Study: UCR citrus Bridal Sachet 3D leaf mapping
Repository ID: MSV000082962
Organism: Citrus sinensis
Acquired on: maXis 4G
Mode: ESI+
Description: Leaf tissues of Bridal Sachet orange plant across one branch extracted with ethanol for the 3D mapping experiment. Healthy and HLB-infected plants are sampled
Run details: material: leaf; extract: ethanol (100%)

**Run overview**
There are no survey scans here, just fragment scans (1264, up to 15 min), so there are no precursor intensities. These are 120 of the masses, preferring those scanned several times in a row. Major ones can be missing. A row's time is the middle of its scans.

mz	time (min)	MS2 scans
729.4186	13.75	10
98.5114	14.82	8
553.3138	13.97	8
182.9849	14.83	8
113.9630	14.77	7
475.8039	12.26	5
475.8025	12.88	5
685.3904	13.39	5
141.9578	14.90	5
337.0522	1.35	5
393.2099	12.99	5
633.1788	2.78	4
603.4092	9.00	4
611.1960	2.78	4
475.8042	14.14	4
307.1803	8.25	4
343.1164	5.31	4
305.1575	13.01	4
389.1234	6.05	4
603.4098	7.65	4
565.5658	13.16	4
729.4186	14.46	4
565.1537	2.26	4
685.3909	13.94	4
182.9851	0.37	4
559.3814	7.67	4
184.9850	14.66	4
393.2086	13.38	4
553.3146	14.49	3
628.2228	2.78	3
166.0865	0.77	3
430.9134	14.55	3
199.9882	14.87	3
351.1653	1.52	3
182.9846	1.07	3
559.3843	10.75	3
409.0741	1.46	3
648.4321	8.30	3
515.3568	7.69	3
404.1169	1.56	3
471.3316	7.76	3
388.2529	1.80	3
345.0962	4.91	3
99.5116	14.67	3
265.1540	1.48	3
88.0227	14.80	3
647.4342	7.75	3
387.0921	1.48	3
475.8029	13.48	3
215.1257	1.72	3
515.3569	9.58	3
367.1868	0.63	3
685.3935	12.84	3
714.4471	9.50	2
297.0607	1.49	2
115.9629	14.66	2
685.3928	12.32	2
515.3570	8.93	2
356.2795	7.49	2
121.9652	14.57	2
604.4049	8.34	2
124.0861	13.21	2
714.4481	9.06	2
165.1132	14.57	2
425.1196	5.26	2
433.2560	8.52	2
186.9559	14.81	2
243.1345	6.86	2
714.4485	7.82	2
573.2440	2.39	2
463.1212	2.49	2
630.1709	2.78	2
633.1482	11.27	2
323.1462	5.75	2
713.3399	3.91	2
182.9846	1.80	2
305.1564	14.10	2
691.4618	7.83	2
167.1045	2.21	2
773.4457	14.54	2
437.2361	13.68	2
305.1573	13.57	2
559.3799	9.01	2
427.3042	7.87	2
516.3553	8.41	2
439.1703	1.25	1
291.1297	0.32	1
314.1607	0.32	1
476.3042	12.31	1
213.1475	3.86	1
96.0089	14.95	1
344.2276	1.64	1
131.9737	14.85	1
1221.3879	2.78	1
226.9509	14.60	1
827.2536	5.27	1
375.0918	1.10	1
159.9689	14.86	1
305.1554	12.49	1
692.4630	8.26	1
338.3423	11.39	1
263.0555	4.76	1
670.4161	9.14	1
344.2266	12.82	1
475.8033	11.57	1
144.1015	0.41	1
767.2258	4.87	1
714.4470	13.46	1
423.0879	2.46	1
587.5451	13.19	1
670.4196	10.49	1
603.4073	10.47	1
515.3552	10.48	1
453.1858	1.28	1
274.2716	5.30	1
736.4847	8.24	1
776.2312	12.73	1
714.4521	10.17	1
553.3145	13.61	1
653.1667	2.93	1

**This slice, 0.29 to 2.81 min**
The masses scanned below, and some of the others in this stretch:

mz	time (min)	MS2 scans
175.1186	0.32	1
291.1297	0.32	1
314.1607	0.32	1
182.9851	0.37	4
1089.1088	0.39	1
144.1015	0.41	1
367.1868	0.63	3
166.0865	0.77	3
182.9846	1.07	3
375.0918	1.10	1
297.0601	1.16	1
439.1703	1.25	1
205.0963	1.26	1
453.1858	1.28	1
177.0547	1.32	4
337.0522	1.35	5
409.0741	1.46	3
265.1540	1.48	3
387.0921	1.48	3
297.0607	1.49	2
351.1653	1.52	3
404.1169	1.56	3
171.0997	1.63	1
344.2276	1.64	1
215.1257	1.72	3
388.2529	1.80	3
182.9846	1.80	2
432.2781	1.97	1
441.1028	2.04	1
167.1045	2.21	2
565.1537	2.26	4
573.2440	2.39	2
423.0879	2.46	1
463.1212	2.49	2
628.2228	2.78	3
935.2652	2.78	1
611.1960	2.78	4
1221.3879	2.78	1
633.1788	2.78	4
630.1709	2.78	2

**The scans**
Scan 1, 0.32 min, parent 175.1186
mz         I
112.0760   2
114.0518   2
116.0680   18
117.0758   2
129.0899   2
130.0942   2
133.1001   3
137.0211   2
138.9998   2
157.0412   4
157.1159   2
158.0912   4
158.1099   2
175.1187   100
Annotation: Precursor loses NH3 to 158.0912. [M+H]+ of C6H14N4O2; a weak lead is Arginine, NC(N)=NCCCC(N)C(=O)O or something close to it. Estimated probability 0.63.
Structure candidates for C6H14N4O2 [M+H]+, most likely first:
  Arginine, NC(N)=NCCCC(N)C(=O)O, p=43%
  CCOC(=O)C(N)CNC(=N)N (in silico), p=5%
  3-amino-5-(diaminomethylideneamino)pentanoic acid, N=C(N)NCCC(N)CC(=O)O, p=5%
  something else, p=47%

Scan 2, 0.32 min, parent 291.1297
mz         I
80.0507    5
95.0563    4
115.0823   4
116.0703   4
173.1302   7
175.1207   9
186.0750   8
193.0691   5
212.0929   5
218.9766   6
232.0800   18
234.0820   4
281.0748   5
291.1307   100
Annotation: C10H19N4O6+; most likely C10H18N4O6 as [M+H]+. No structure assigned. This scan alone may not settle the call. Estimated probability 0.75.
Structure candidates for C10H18N4O6 [M+H]+, most likely first:
  NC(N)=NCCCC(NC(CC(=O)O)C(=O)O)C(=O)O, p=14%
  Argininosuccinic acid, N=C(NCCCC(N)C(=O)O)NC(CC(=O)O)C(=O)O, p=6%
  N2-(3-Carboxy-2-hydroxy-1-oxopropyl)arginine, N=C(N)NCCCC(NC(=O)C(O)CC(=O)O)C(=O)O, p=4%
  N=C(N)NCCCC(NC(=O)CC(O)C(=O)O)C(=O)O, p=3%
  something else, p=73%

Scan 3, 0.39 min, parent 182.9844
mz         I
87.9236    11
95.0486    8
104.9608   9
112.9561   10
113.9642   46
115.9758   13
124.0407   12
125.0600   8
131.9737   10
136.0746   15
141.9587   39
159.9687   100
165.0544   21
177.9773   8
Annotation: Reads as inorganic or metal-containing ion. Estimated probability 0.80.

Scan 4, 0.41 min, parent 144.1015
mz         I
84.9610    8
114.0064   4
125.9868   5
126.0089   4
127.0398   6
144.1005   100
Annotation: Ion formula C7H14NO2+; adduct and structure open.

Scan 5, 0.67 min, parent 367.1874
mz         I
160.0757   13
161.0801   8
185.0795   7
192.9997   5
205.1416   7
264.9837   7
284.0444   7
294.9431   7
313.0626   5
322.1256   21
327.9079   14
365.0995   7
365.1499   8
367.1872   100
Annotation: C18H27N2O6+; most likely C18H26N2O6 as [M+H]+. No structure assigned. This scan alone may not settle the call. Estimated probability 0.93.
Structure candidates for C18H26N2O6 [M+H]+, most likely first:
  CN(C)CCc1c[nH]c2ccc(OC3OC(CO)C(O)C(O)C3O)cc12, p=48%
  CN(C)CCc1c[nH]c2cc(OC3OC(CO)C(O)C(O)C3O)ccc12, p=17%
  something else, p=35%

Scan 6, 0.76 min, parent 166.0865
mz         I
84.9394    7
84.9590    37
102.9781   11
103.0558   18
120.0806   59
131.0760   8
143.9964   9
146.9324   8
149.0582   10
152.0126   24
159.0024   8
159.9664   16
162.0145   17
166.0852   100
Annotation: Precursor loses CH2O2 to 120.0806. Peaks explained: 149.0582 C9H9O2+, 120.0806 C8H10N+. C9H12NO2+; most likely C9H11NO2 as [M+H]+. No structure assigned.

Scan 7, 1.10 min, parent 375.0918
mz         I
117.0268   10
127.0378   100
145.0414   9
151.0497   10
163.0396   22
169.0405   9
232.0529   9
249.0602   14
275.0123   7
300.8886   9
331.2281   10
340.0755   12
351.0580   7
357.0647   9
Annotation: C15H19O11+; most likely C15H18O11 as [M+H]+. No structure assigned. This scan alone may not settle the call. Estimated probability 0.71.

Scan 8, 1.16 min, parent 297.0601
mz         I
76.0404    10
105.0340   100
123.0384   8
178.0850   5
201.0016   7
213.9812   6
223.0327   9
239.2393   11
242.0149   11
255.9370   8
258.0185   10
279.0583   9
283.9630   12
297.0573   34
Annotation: C13H13O8+; most likely C13H12O8 as [M+H]+. No structure assigned. This scan alone may not settle the call. Estimated probability 0.72.
Structure candidates for C13H12O8 [M+H]+, most likely first:
  2-(2-benzoyloxy-2-oxoethyl)-2-hydroxybutanedioic acid, O=C(O)CC(O)(CC(=O)OC(=O)c1ccccc1)C(=O)O, p=8%
  2-benzoyloxypropane-1,2,3-tricarboxylic acid, O=C(O)CC(CC(=O)O)(OC(=O)c1ccccc1)C(=O)O, p=5%
  something else, p=87%

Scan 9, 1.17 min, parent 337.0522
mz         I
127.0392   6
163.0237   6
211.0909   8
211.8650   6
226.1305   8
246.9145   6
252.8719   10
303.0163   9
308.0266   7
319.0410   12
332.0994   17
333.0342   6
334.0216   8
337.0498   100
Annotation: Precursor loses H2O to 319.0410. Ion formula C13H14NaO9+; adduct and structure open. Another ion of the same compound would help confirm this.

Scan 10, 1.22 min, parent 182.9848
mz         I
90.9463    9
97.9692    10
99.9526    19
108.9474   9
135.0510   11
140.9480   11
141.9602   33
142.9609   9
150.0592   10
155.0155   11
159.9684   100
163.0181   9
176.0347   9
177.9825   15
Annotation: Reads as inorganic or metal-containing ion. This scan alone may not settle the call. Estimated probability 0.78.

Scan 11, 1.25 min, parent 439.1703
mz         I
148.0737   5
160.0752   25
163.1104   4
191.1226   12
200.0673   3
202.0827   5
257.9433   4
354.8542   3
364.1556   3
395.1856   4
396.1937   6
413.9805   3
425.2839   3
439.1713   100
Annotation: C20H27N2O9+; most likely C20H26N2O9 as [M+H]+. No structure assigned. This scan alone may not settle the call. Estimated probability 0.93.
Structure candidates for C20H26N2O9 [M+H]+, most likely first:
  CNCCc1c[nH]c2ccc(OC3OC(COC(=O)CC(=O)O)C(O)C(O)C3O)cc12 (in silico), p=16%
  something else, p=84%

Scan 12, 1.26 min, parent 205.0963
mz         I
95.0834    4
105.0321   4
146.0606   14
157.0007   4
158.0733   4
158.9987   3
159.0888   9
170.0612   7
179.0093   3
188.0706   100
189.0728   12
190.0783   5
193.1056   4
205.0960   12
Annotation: Precursor loses NH3 to 188.0706. Likely Tryptophan, NC(Cc1c[nH]c2ccccc12)C(=O)O (C11H12N2O2, [M+H]+). Estimated probability 0.79. Class: Indoles and derivatives. This scan alone may not settle the call.
Structure candidates for C11H12N2O2 [M+H]+, most likely first:
  Tryptophan, NC(Cc1c[nH]c2ccccc12)C(=O)O, p=79%
  something else, p=21%

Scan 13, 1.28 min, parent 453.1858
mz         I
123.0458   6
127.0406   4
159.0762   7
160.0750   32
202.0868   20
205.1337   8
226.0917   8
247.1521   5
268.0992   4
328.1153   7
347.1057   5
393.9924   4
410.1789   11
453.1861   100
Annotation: Precursor loses HNCO to 410.1789. C21H29N2O9+; most likely C21H28N2O9 as [M+H]+. No structure assigned. This scan alone may not settle the call. Estimated probability 0.90.
Structure candidates for C21H28N2O9 [M+H]+, most likely first:
  CN(C)CCc1c[nH]c2ccc(OC3OC(COC(=O)CC(=O)O)C(O)C(O)C3O)cc12 (in silico), p=10%
  CN(C)CCc1c[nH]c2cccc(OC3OC(COC(=O)CC(=O)O)C(O)C(O)C3O)c12 (in silico), p=5%
  something else, p=85%

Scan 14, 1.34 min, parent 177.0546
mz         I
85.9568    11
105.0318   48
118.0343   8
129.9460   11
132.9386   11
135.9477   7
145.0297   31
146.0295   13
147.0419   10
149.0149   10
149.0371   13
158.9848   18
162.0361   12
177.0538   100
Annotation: Best ion formula, uncertain: C10H9O3+. Possibly formed in the source.

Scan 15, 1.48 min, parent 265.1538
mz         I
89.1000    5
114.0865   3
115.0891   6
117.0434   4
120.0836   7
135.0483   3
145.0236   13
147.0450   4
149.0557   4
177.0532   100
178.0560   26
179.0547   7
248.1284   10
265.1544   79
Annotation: Precursor loses NH3 to 248.1284. Likely Feruloylputrescine, COc1cc(C=CC(=O)NCCCCN)ccc1O (C14H20N2O3, [M+H]+). This scan alone may not settle the call. Estimated probability 0.72.
Structure candidates for C14H20N2O3 [M+H]+, most likely first:
  Feruloylputrescine, COc1cc(C=CC(=O)NCCCCN)ccc1O, p=72%
  COc1ccc(C=CC(=O)NCCCCN)cc1O, p=6%
  something else, p=22%

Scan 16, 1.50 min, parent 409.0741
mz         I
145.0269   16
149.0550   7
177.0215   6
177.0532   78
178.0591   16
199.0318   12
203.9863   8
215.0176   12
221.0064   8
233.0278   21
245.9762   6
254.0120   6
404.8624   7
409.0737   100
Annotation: Likely O-Feruloylgalactaric acid, COc1cc(C=CC(=O)OC(C(=O)O)C(O)C(O)C(O)C(=O)O)ccc1O (C16H18O11, [M+Na]+). Estimated probability 0.81. Class: Organooxygen compounds.
Structure candidates for C16H18O11 [M+Na]+, most likely first:
  O-Feruloylgalactaric acid, COc1cc(C=CC(=O)OC(C(=O)O)C(O)C(O)C(O)C(=O)O)ccc1O, p=81%
  something else, p=19%

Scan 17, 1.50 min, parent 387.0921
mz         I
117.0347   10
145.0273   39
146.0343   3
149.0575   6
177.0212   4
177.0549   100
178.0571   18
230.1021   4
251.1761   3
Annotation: Comes out with scan 16, and the two masses fit one molecule, C16H18O11, as [M+Na]+ there and [M+H]+ here. So this ion is probably C16H19O11+.
Structure candidates for C16H18O11 [M+H]+, most likely first:
  O-Feruloylgalactaric acid, COc1cc(C=CC(=O)OC(C(=O)O)C(O)C(O)C(O)C(=O)O)ccc1O, p=26%
  something else, p=74%

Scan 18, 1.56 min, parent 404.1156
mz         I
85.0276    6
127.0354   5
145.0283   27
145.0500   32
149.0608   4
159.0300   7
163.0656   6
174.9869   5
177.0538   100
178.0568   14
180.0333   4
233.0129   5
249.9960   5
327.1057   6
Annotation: Fragment formulas: 327.1057 C15H19O8+, 177.0538 C10H9O3+, 174.9869 C5H3O7+, 145.0500 C6H9O4+, 145.0283 C9H5O2+, 85.0276 C4H5O2+. Likely O-Feruloylgalactaric acid, COc1cc(C=CC(=O)OC(C(=O)O)C(O)C(O)C(O)C(=O)O)ccc1O or a close isomer (C16H18O11, [M+NH4]+). Estimated probability 0.76.
Structure candidates for C16H18O11 [M+NH4]+, most likely first:
  O-Feruloylgalactaric acid, COc1cc(C=CC(=O)OC(C(=O)O)C(O)C(O)C(O)C(=O)O)ccc1O, p=47%
  something else, p=53%

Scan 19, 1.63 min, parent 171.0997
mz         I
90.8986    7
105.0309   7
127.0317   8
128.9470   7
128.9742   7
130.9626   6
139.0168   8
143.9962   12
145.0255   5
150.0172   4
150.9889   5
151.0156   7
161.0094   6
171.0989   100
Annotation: Best ion formula, uncertain: C7H16NaO3+. Another ion of the same compound would help confirm this.

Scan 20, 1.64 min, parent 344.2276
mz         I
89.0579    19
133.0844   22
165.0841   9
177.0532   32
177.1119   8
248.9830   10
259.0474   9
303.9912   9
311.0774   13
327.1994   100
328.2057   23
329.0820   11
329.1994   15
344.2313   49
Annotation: Precursor loses NH3 to 327.1994. Likely heptaethylene glycol, OCCOCCOCCOCCOCCOCCOCCO (C14H30O8, [M+NH4]+). Estimated probability 0.89. Class: Organooxygen compounds. This scan alone may not settle the call.
Structure candidates for C14H30O8 [M+NH4]+, most likely first:
  heptaethylene glycol, OCCOCCOCCOCCOCCOCCOCCO, p=89%
  something else, p=11%

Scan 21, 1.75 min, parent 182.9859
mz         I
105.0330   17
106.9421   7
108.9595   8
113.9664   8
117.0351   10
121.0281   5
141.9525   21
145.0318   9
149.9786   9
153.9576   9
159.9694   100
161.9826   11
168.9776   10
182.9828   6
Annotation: Reads as inorganic or metal-containing ion. This scan alone may not settle the call. Estimated probability 0.76.

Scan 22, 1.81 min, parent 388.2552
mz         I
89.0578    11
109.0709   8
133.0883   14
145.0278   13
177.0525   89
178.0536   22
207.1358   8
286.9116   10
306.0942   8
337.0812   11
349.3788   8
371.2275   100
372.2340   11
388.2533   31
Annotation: Precursor loses NH3 to 371.2275. Likely Octaethylene glycol, OCCOCCOCCOCCOCCOCCOCCOCCO (C16H34O9, [M+NH4]+). Estimated probability 0.85. Class: Organooxygen compounds. This scan alone may not settle the call.
Structure candidates for C16H34O9 [M+NH4]+, most likely first:
  Octaethylene glycol, OCCOCCOCCOCCOCCOCCOCCOCCO, p=85%
  something else, p=15%

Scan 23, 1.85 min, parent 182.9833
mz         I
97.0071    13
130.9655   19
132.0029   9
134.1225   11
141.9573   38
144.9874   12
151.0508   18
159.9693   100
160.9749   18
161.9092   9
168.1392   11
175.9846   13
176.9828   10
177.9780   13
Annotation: Reads as inorganic or metal-containing ion. This scan alone may not settle the call. Estimated probability 0.75.

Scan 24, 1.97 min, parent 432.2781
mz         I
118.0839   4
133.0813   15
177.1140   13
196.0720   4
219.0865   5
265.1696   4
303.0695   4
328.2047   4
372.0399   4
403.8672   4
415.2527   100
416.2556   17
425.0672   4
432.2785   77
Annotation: Precursor loses NH3 to 415.2527. Assigned product ions: 415.2527 C18H39O10+, 219.0865 C9H15O6+. Tentatively Nonaethylene glycol, OCCOCCOCCOCCOCCOCCOCCOCCOCCO (C18H38O10, [M+NH4]+). Estimated probability 0.62.
Structure candidates for C18H38O10 [M+NH4]+, most likely first:
  Nonaethylene glycol, OCCOCCOCCOCCOCCOCCOCCOCCOCCO, p=62%
  something else, p=38%

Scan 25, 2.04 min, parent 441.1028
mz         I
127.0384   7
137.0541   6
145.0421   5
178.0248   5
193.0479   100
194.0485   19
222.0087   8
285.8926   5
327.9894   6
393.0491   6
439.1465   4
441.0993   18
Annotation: Best ion formula, uncertain: C19H21O12+. This scan alone may not settle the call. Estimated probability 0.82.

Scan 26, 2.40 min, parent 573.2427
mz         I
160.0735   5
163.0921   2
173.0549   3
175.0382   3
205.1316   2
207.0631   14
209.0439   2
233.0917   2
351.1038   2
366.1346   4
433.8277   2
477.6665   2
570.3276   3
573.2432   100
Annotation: Best ion formula, uncertain: C29H37N2O10+. This scan alone may not settle the call. Estimated probability 0.73.

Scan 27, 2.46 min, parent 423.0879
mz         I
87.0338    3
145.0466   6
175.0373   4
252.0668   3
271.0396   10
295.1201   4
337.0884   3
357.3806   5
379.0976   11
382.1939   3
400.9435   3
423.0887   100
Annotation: Precursor loses CO2 to 379.0976, C3H2O3 to 337.0884. Best ion formula, uncertain: C17H20NaO11+. This scan alone may not settle the call. Estimated probability 0.80.

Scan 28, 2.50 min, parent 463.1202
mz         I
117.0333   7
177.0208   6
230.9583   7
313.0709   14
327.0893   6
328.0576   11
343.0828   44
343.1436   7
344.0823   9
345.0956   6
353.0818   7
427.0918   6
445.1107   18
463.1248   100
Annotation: Precursor loses H2O to 445.1107. Ion formula C22H23O11+; adduct and structure open. This scan alone may not settle the call. Estimated probability 0.96.

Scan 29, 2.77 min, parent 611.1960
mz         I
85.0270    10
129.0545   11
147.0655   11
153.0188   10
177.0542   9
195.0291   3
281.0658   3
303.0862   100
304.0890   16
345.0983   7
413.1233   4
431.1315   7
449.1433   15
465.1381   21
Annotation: Neutral losses: C6H10O4 (an anhydro-deoxyhexose) to 465.1381. Level 2: Hesperidin | C28H34O15 | [M+H]+ | C1(COC2OC(C)C(O)C(O)C2O)OC(Oc2cc(O)c3c(c2)OC(c2ccc(OC)c(O)c2)CC3=O)C(O)C(O)C1O The spectrum does not separate it from Neohesperidin (COc1ccc(C2CC(=O)c3c(O)cc(OC4OC(CO)C(O)C(O)C4OC4OC(C)C(O)C(O)C4O)cc3O2)cc1O). Belongs to Phenylpropanoids and polyketides > Flavonoids.

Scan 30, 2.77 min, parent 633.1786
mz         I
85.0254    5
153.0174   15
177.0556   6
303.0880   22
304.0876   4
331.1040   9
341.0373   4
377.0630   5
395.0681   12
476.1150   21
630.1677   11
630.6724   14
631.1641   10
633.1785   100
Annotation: Appears at about the same time as scan 29, and the two masses fit one molecule, C28H34O15, as [M+H]+ there and [M+Na]+ here. Going by this scan only: Assigned product ions: 303.0880 C16H15O6+, 153.0174 C7H5O4+. Likely COc1cc(C2CC(=O)c3c(O)cc(OC4OC(CO)C(O)C(O)C4OC4OC(C)C(O)C(O)C4O)cc3O2)ccc1O or a close isomer (C28H34O15, [M+Na]+). Estimated probability 0.79.

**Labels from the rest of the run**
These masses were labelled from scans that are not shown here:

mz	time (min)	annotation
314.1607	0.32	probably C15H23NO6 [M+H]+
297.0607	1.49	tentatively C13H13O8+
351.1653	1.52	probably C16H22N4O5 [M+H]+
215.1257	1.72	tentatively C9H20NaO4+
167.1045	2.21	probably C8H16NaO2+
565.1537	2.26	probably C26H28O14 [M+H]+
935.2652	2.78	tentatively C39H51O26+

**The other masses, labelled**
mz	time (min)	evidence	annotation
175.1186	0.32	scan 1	tentatively Arginine or an isomer, C6H14N4O2 [M+H]+
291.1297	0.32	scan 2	probably C10H18N4O6 [M+H]+
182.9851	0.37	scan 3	probably an inorganic or metal-containing ion
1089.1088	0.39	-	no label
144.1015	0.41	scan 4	probably C7H14NO2+
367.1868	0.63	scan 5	probably C18H26N2O6 [M+H]+
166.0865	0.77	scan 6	probably C9H11NO2 [M+H]+
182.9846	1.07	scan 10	probably an inorganic or metal-containing ion
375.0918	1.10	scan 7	probably C15H18O11 [M+H]+
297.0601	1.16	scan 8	probably C13H12O8 [M+H]+
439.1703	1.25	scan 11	probably C20H26N2O9 [M+H]+
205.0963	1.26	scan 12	likely Tryptophan, C11H12N2O2 [M+H]+
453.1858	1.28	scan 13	probably C21H28N2O9 [M+H]+
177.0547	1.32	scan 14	tentatively C10H9O3+
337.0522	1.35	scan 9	probably C13H14NaO9+
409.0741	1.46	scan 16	likely O-Feruloylgalactaric acid, C16H18O11 [M+Na]+
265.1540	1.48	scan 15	likely Feruloylputrescine, C14H20N2O3 [M+H]+
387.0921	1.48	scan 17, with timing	probably [M+H]+ of the molecule that gives 404.1169 (likely O-Feruloylgalactaric acid or an isomer)
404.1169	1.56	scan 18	likely O-Feruloylgalactaric acid or an isomer, C16H18O11 [M+NH4]+
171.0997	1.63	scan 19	tentatively C7H16NaO3+
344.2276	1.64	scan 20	likely heptaethylene glycol, C14H30O8 [M+NH4]+, usually a lab contaminant
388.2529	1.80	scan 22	likely Octaethylene glycol, C16H34O9 [M+NH4]+, usually a lab contaminant
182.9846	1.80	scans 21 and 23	probably an inorganic or metal-containing ion
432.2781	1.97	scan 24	tentatively Nonaethylene glycol, C18H38O10 [M+NH4]+, usually a lab contaminant
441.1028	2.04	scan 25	tentatively C19H21O12+
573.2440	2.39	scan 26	tentatively C29H37N2O10+
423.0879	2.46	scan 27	tentatively C17H20NaO11+
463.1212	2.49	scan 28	probably C22H23O11+
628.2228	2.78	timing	probably [M+NH4]+ of the molecule that gives 611.1960 (putatively Hesperidin or an isomer)
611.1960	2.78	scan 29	putatively Hesperidin or an isomer, C28H34O15 [M+H]+
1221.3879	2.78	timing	probably [2M+H]+ of the molecule that gives 611.1960 (putatively Hesperidin or an isomer)
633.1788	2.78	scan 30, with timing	likely COc1cc(C2CC(=O)c3c(O)cc(OC4OC(CO)C(O)C(O)C4OC4OC(C)C(O)C(O)C4O)cc3O2)ccc1O or an isomer, C28H34O15 [M+Na]+, though it may just be [M+Na]+ of the molecule that gives 611.1960 (putatively Hesperidin or an isomer)
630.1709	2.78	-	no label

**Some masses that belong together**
- At 1.56 min, 2 masses probably come from one molecule, likely O-Feruloylgalactaric acid or an isomer (C16H18O11): 404.1169 [M+NH4]+ and 387.0921 [M+H]+.
- At 2.78 min, 3 masses probably come from one molecule, putatively Hesperidin or an isomer (C28H34O15): 611.1960 [M+H]+, 628.2228 [M+NH4]+ and 1221.3879 [2M+H]+.